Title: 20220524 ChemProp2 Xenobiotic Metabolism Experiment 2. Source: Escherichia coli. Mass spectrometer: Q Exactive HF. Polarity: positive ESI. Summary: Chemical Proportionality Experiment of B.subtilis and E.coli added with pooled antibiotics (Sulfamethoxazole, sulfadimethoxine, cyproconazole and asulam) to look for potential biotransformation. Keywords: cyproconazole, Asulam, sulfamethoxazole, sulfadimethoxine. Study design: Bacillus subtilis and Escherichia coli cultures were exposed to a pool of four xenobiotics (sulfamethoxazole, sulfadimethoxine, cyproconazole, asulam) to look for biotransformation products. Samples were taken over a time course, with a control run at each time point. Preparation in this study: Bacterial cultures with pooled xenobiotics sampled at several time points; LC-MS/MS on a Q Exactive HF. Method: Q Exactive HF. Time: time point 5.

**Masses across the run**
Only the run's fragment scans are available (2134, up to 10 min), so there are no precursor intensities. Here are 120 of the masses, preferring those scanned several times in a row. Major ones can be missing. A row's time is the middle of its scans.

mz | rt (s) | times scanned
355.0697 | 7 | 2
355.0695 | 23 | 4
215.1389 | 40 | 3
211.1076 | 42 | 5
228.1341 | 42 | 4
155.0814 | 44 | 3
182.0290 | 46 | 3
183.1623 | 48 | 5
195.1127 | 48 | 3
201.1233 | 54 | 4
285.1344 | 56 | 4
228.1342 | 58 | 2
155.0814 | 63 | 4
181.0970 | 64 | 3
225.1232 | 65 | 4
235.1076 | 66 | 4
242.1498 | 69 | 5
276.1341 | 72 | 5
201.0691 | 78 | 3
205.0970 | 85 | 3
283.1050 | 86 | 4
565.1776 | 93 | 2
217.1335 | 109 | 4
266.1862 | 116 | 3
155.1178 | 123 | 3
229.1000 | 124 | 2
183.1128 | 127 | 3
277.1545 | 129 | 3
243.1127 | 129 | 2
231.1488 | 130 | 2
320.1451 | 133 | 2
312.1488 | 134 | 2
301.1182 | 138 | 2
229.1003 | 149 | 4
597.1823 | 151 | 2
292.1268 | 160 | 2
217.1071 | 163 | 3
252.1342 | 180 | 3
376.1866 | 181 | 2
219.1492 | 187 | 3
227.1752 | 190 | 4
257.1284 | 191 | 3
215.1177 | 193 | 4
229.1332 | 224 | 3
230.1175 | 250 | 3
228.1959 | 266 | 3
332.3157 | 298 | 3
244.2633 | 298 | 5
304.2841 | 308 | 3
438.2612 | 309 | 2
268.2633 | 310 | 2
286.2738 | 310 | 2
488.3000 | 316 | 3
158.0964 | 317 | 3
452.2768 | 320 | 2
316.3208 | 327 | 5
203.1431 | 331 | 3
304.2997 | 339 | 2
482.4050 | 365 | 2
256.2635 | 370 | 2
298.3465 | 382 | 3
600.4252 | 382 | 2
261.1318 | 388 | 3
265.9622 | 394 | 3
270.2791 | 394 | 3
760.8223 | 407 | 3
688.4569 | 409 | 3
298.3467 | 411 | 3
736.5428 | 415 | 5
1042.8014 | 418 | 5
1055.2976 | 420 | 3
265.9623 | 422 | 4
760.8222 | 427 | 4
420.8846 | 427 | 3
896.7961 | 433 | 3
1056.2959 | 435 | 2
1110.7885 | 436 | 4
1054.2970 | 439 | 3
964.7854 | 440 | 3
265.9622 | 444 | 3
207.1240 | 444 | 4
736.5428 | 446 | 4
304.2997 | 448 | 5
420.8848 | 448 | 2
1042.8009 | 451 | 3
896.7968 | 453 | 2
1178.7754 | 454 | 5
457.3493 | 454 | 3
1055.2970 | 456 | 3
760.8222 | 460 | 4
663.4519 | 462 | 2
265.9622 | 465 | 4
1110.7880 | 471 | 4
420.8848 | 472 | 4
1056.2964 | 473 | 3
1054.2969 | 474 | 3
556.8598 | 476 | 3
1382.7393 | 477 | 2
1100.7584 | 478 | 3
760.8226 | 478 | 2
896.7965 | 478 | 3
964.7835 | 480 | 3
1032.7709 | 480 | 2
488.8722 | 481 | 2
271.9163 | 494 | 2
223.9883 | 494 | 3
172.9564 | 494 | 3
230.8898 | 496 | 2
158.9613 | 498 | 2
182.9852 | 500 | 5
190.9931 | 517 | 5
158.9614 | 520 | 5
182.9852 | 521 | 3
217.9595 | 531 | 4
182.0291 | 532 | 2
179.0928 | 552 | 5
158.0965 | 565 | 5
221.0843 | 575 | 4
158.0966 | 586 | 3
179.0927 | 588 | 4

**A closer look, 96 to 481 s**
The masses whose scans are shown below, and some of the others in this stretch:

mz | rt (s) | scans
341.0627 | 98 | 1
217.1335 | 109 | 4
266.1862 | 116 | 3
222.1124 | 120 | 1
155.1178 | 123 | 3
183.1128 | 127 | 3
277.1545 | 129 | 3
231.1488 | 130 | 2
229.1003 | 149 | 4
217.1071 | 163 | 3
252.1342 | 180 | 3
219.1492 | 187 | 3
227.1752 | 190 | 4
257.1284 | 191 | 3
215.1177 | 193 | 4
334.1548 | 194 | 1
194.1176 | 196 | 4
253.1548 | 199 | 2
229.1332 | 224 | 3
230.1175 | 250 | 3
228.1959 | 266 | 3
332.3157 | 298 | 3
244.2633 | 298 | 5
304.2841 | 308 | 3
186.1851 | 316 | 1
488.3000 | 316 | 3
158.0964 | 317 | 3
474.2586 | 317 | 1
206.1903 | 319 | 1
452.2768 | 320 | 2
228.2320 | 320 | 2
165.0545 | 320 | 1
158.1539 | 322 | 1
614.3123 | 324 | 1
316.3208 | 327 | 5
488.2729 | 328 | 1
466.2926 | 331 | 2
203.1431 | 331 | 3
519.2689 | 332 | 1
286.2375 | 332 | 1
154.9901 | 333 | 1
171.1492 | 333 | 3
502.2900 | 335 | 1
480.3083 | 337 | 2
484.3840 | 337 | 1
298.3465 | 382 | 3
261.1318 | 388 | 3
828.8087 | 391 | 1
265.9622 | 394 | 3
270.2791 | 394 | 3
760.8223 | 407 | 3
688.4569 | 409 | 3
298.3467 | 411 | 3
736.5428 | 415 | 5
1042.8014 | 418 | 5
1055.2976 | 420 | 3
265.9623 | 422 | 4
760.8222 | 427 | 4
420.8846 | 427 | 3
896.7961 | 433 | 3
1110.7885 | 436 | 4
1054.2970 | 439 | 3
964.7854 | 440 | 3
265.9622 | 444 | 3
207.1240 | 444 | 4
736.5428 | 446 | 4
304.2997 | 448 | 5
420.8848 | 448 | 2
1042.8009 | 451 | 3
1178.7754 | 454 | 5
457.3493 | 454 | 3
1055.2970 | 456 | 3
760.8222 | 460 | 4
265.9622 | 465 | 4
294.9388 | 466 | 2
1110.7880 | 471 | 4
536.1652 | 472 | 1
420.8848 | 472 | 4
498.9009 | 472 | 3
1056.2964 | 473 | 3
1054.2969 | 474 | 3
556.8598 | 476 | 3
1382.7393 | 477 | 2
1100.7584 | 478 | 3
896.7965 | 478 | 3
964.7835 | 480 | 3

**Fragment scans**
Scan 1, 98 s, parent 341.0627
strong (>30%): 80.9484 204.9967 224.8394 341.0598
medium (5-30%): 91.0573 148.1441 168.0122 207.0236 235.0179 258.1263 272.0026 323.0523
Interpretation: Losses from the precursor: H2O to 323.0523. No formula scored well. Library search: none.

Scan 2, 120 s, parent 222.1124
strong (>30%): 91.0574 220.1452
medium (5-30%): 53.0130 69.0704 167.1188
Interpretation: Best ion formula, uncertain: C12H16NO3+. Much of the strong signal is not assigned to this ion.

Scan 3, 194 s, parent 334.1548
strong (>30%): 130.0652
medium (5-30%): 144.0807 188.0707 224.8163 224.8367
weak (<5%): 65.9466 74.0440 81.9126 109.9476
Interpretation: Tentatively O=C(O)C(Cc1c[nH]c2ccccc12)NCc1c[nH]c2ccccc12 (C20H19N3O2, [M+H]+). Class: Indoles and derivatives.
Ranked candidates for C20H19N3O2 [M+H]+: 0.65 O=C(O)C(Cc1c[nH]c2ccccc12)NCc1c[nH]c2ccccc12 | 0.35 not listed

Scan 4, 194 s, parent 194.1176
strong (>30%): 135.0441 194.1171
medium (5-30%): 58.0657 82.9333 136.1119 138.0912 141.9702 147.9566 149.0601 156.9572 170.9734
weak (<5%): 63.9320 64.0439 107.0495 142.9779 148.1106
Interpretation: Losses from the precursor: C3H9N to 135.0441. Composition C11H16NO2+; not identified further. This scan alone may not settle the call.

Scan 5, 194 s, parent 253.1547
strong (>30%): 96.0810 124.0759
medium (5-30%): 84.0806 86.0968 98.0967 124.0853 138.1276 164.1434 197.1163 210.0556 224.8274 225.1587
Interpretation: Ion C13H21N2O3+, likely [M+H]+ of C13H20N2O3; structure open. This scan alone may not settle the call.
Ranked candidates for C13H20N2O3 [M+H]+: 0.12 CC(C)(C)c1cc(NC(=O)C2CCOCC2)no1 (in silico) | 0.05 CC1C(=O)N(c2cc(C(C)(C)C)on2)C(O)C1C | 0.83 not listed

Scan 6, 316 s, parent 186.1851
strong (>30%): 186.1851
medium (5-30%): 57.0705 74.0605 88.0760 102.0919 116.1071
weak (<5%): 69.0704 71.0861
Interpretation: Likely undecanamide, CCCCCCCCCCC(N)=O or a close isomer (C11H23NO, [M+H]+). Class: Fatty Acyls.

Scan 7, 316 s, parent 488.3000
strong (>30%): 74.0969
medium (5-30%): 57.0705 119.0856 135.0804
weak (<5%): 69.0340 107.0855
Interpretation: Best ion formula, uncertain: C28H42NO6+. This scan alone may not settle the call.

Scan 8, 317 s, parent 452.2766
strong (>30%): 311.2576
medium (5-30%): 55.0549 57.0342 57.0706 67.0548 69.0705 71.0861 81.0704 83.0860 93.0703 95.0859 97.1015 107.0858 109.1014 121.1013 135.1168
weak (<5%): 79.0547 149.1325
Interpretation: Level 3: LPE 16:1 | C21H42NO7P | [M+H]+. The chain is known only by its carbons and double bonds.

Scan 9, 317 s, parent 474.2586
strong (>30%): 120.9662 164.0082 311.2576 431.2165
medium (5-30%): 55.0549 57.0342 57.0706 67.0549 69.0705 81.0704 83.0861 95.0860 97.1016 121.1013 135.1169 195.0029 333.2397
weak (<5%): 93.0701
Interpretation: Elutes with scan 8, and the two masses fit one molecule, C21H42NO7P, as [M+H]+ there and [M+Na]+ here. The ion is then C21H42NNaO7P+.

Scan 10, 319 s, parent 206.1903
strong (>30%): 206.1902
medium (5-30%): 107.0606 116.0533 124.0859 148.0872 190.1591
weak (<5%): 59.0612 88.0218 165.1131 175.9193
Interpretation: Ion C14H24N+, likely [M+H]+ of C14H23N; structure open.

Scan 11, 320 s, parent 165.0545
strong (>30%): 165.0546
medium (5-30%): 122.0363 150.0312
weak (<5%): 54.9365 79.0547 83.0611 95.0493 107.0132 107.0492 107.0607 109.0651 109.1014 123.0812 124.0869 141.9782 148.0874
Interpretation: Losses from the precursor: C3H2O3 to 79.0547. Small ions: 109.0651 C7H9O+, 107.0492 C7H7O+, 95.0493 C6H7O+, 79.0547 C6H7+. Candidate ion formulas, none certain: C9H9O3+ 0.95. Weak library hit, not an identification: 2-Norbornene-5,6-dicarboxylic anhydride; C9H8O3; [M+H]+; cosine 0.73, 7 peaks.

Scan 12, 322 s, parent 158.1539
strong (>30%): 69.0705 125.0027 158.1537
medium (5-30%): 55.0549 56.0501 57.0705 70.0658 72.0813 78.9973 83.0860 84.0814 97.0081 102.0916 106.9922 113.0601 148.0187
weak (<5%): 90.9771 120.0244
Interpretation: Losses from the precursor: C4H8 to 102.0916. Ion C9H20NO+, likely [M+H]+ of C9H19NO; structure open.

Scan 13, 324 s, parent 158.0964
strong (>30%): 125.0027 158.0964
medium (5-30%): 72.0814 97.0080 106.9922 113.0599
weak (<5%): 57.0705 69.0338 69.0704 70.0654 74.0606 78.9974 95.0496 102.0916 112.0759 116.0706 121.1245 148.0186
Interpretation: Best ion formula, uncertain: C11H12N+. Possibly formed in the source.

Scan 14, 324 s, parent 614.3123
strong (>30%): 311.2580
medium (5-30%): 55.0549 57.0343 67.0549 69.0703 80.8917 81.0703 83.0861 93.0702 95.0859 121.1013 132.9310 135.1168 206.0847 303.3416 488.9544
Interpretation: Small ions: 135.1168 C10H15+, 121.1013 C9H13+, 95.0859 C7H11+, 81.0703 C6H9+, 69.0703 C5H9+. Candidate ion formulas, none certain: C37H44NO7+ 0.13. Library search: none.

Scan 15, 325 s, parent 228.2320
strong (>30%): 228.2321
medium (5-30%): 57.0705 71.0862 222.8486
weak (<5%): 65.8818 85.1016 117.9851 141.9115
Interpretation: Composition C14H30NO+; not identified further.

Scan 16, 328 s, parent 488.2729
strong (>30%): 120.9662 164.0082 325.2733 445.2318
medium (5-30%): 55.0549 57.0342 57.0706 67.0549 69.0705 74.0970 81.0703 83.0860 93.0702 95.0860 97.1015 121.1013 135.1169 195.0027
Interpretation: Composition C22H44NNaO7P+; not identified further. Class: Glycerophospholipids.

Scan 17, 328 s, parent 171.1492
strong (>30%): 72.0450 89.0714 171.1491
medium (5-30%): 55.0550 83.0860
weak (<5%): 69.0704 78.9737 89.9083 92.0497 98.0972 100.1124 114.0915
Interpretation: Ion C9H19N2O+, likely [M+H]+ of C9H18N2O; structure open.
Ranked candidates for C9H18N2O [M+H]+: 0.28 3-Cyclohexyl-1,1-dimethylurea, CN(C)C(=O)NC1CCCCC1 | 0.72 not listed

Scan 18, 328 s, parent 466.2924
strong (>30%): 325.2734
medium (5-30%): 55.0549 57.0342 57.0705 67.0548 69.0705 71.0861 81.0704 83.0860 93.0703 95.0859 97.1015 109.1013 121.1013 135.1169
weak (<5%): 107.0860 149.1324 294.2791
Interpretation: Level 3: LPE 17:1 | C22H44NO7P | [M+H]+. Double-bond position and branching are not determined.

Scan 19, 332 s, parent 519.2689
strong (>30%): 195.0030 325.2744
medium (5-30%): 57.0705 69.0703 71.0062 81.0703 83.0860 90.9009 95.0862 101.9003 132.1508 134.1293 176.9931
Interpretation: Ion C23H45NaO9P+, likely [M+Na]+ of C23H45O9P; structure open. Class: Glycerophospholipids.

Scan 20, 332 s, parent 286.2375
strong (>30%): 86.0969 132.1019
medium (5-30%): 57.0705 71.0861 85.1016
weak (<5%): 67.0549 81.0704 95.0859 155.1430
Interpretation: [M+H]+ of C16H31NO3; a weak lead is 2-(decanoylamino)hexanoic acid, CCCCCCCCCC(=O)NC(CCCC)C(=O)O or something close to it. Class: Carboxylic acids and derivatives.

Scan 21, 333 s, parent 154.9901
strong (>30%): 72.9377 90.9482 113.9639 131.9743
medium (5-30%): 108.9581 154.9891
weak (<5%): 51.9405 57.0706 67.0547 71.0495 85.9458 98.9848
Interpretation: Reads as inorganic or metal-containing ion.

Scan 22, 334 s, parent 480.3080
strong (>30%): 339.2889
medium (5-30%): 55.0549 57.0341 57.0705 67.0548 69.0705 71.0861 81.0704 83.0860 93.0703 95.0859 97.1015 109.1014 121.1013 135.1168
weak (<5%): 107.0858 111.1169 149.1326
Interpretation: Fragments are those of a lysophosphatidylethanolamine. Mass fits LPE 18:1, C23H46NO7P, as [M+H]+. The chain is known only by its carbons and double bonds.

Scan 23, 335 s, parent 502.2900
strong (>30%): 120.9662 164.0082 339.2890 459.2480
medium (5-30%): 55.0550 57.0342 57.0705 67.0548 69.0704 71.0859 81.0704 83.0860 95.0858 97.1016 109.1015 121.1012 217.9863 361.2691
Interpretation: Appears at about the same time as scan 22, and together they fit one molecule, C23H46NO7P, as [M+H]+ there and [M+Na]+ here. The ion is then C23H46NNaO7P+.

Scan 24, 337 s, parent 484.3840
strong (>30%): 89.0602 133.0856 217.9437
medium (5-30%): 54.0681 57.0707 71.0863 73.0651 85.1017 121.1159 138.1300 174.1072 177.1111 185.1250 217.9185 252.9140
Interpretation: [M+NH4]+ of C24H50O8; a weak lead is CCCCCCCCCCOCCOCCOCCOCCOCCOCCOCCO or something close to it. Class: Organooxygen compounds.

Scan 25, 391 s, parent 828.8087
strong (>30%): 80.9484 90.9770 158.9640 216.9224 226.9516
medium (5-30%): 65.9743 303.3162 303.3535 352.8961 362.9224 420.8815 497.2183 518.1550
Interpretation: Probably not a sample metabolite as such: salt cluster ion, C11H11O22ClNa13+.

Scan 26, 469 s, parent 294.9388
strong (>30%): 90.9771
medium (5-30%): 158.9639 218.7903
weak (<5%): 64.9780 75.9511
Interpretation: Reads as salt cluster ion.

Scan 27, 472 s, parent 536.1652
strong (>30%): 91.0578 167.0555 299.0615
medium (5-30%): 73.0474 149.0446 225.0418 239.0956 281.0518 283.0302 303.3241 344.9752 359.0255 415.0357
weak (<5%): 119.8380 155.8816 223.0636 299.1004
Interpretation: Reads as siloxane background ion.

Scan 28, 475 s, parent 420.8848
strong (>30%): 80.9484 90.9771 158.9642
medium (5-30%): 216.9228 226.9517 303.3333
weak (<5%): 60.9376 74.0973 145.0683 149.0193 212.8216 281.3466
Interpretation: Reads as inorganic or metal-containing ion.

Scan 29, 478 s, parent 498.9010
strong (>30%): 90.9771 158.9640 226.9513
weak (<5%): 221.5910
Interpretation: Reads as salt cluster ion.

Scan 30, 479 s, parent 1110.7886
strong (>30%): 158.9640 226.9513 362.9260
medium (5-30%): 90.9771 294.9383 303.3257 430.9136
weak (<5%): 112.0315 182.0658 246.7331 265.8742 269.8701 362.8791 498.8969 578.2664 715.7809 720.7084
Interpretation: Reads as salt cluster ion.

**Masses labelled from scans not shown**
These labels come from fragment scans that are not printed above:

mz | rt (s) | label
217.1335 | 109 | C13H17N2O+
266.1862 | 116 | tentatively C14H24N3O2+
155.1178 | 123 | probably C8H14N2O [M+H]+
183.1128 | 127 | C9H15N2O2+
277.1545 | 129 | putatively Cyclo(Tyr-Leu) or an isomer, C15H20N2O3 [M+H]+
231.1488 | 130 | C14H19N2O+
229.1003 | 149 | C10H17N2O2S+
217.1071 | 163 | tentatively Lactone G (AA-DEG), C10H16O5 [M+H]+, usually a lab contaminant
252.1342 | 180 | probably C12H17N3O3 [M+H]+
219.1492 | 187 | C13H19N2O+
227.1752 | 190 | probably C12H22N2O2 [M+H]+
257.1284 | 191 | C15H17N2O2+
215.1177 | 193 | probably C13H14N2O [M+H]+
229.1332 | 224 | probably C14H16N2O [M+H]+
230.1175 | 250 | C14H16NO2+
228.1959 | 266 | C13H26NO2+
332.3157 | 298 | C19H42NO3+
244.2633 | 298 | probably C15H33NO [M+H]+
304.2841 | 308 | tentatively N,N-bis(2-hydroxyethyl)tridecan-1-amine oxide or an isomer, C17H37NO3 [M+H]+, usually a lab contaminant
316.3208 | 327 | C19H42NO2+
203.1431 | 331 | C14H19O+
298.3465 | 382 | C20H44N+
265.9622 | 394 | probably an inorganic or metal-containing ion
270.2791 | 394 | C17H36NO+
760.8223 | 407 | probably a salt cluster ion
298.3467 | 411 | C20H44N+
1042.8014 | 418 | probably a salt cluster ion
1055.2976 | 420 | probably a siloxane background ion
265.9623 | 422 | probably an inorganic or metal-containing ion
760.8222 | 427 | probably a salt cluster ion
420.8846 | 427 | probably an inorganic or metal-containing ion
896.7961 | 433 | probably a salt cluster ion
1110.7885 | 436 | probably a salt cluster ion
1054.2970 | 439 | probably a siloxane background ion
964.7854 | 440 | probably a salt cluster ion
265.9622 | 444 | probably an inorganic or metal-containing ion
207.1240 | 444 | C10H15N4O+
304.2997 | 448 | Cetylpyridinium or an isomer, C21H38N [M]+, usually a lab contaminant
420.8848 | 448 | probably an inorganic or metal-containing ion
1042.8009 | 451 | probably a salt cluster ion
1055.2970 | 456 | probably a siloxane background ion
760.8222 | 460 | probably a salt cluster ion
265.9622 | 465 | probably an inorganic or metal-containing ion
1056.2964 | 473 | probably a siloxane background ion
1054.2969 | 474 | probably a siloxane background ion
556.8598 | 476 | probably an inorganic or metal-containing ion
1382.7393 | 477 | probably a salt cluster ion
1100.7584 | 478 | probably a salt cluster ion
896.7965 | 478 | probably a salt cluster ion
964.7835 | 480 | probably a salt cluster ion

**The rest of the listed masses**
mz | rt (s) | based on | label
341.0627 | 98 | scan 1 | not assigned
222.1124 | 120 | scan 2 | tentatively C12H16NO3+ (the spectrum may be mixed)
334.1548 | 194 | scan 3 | tentatively O=C(O)C(Cc1c[nH]c2ccccc12)NCc1c[nH]c2ccccc12, C20H19N3O2 [M+H]+
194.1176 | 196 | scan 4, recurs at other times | probably C11H16NO2+ (perhaps background, or a peak's tail)
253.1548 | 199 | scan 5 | probably C13H20N2O3 [M+H]+
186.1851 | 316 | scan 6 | likely undecanamide or an isomer, C11H23NO [M+H]+
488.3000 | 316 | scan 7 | tentatively C28H42NO6+
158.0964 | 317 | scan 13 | tentatively C11H12N+
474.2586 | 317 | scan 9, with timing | probably [M+Na]+ of the molecule that gives 452.2768 (LPE 16:1)
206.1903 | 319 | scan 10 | probably C14H23N [M+H]+
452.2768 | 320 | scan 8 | LPE 16:1, C21H42NO7P [M+H]+
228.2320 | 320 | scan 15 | C14H30NO+
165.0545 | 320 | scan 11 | not assigned
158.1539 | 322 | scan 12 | probably C9H19NO [M+H]+
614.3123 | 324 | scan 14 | not assigned
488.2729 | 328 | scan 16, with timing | probably [M+Na]+ of the molecule that gives 466.2926 (LPE 17:1)
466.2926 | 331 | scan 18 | LPE 17:1, C22H44NO7P [M+H]+
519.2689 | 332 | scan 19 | probably C23H45O9P [M+Na]+
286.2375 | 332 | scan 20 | tentatively 2-(decanoylamino)hexanoic acid or an isomer, C16H31NO3 [M+H]+
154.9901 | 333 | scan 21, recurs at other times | probably an inorganic or metal-containing ion (perhaps background, or a peak's tail)
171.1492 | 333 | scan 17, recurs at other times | probably C9H18N2O [M+H]+ (perhaps background, or a peak's tail)
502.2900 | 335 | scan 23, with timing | probably [M+Na]+ of the molecule that gives 480.3083 (LPE 18:1)
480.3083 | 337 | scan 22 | LPE 18:1, C23H46NO7P [M+H]+
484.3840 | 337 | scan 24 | tentatively CCCCCCCCCCOCCOCCOCCOCCOCCOCCOCCO or an isomer, C24H50O8 [M+NH4]+, usually a lab contaminant
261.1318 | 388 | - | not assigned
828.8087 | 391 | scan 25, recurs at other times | probably a salt cluster ion (perhaps background, or a peak's tail)
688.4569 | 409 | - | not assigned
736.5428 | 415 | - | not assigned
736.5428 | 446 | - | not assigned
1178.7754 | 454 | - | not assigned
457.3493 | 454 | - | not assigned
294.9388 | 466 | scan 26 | probably a salt cluster ion
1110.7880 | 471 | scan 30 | probably a salt cluster ion
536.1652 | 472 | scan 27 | probably a siloxane background ion
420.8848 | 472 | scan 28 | probably an inorganic or metal-containing ion
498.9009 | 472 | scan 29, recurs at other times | probably a salt cluster ion (perhaps background, or a peak's tail)

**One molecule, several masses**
- At 320 s, 2 masses probably come from one molecule, LPE 16:1 (C21H42NO7P): 452.2768 [M+H]+ and 474.2586 [M+Na]+.
- At 331 s, 2 masses probably come from one molecule, LPE 17:1 (C22H44NO7P): 466.2926 [M+H]+ and 488.2729 [M+Na]+.
- At 337 s, 2 masses probably come from one molecule, LPE 18:1 (C23H46NO7P): 480.3083 [M+H]+ and 502.2900 [M+Na]+.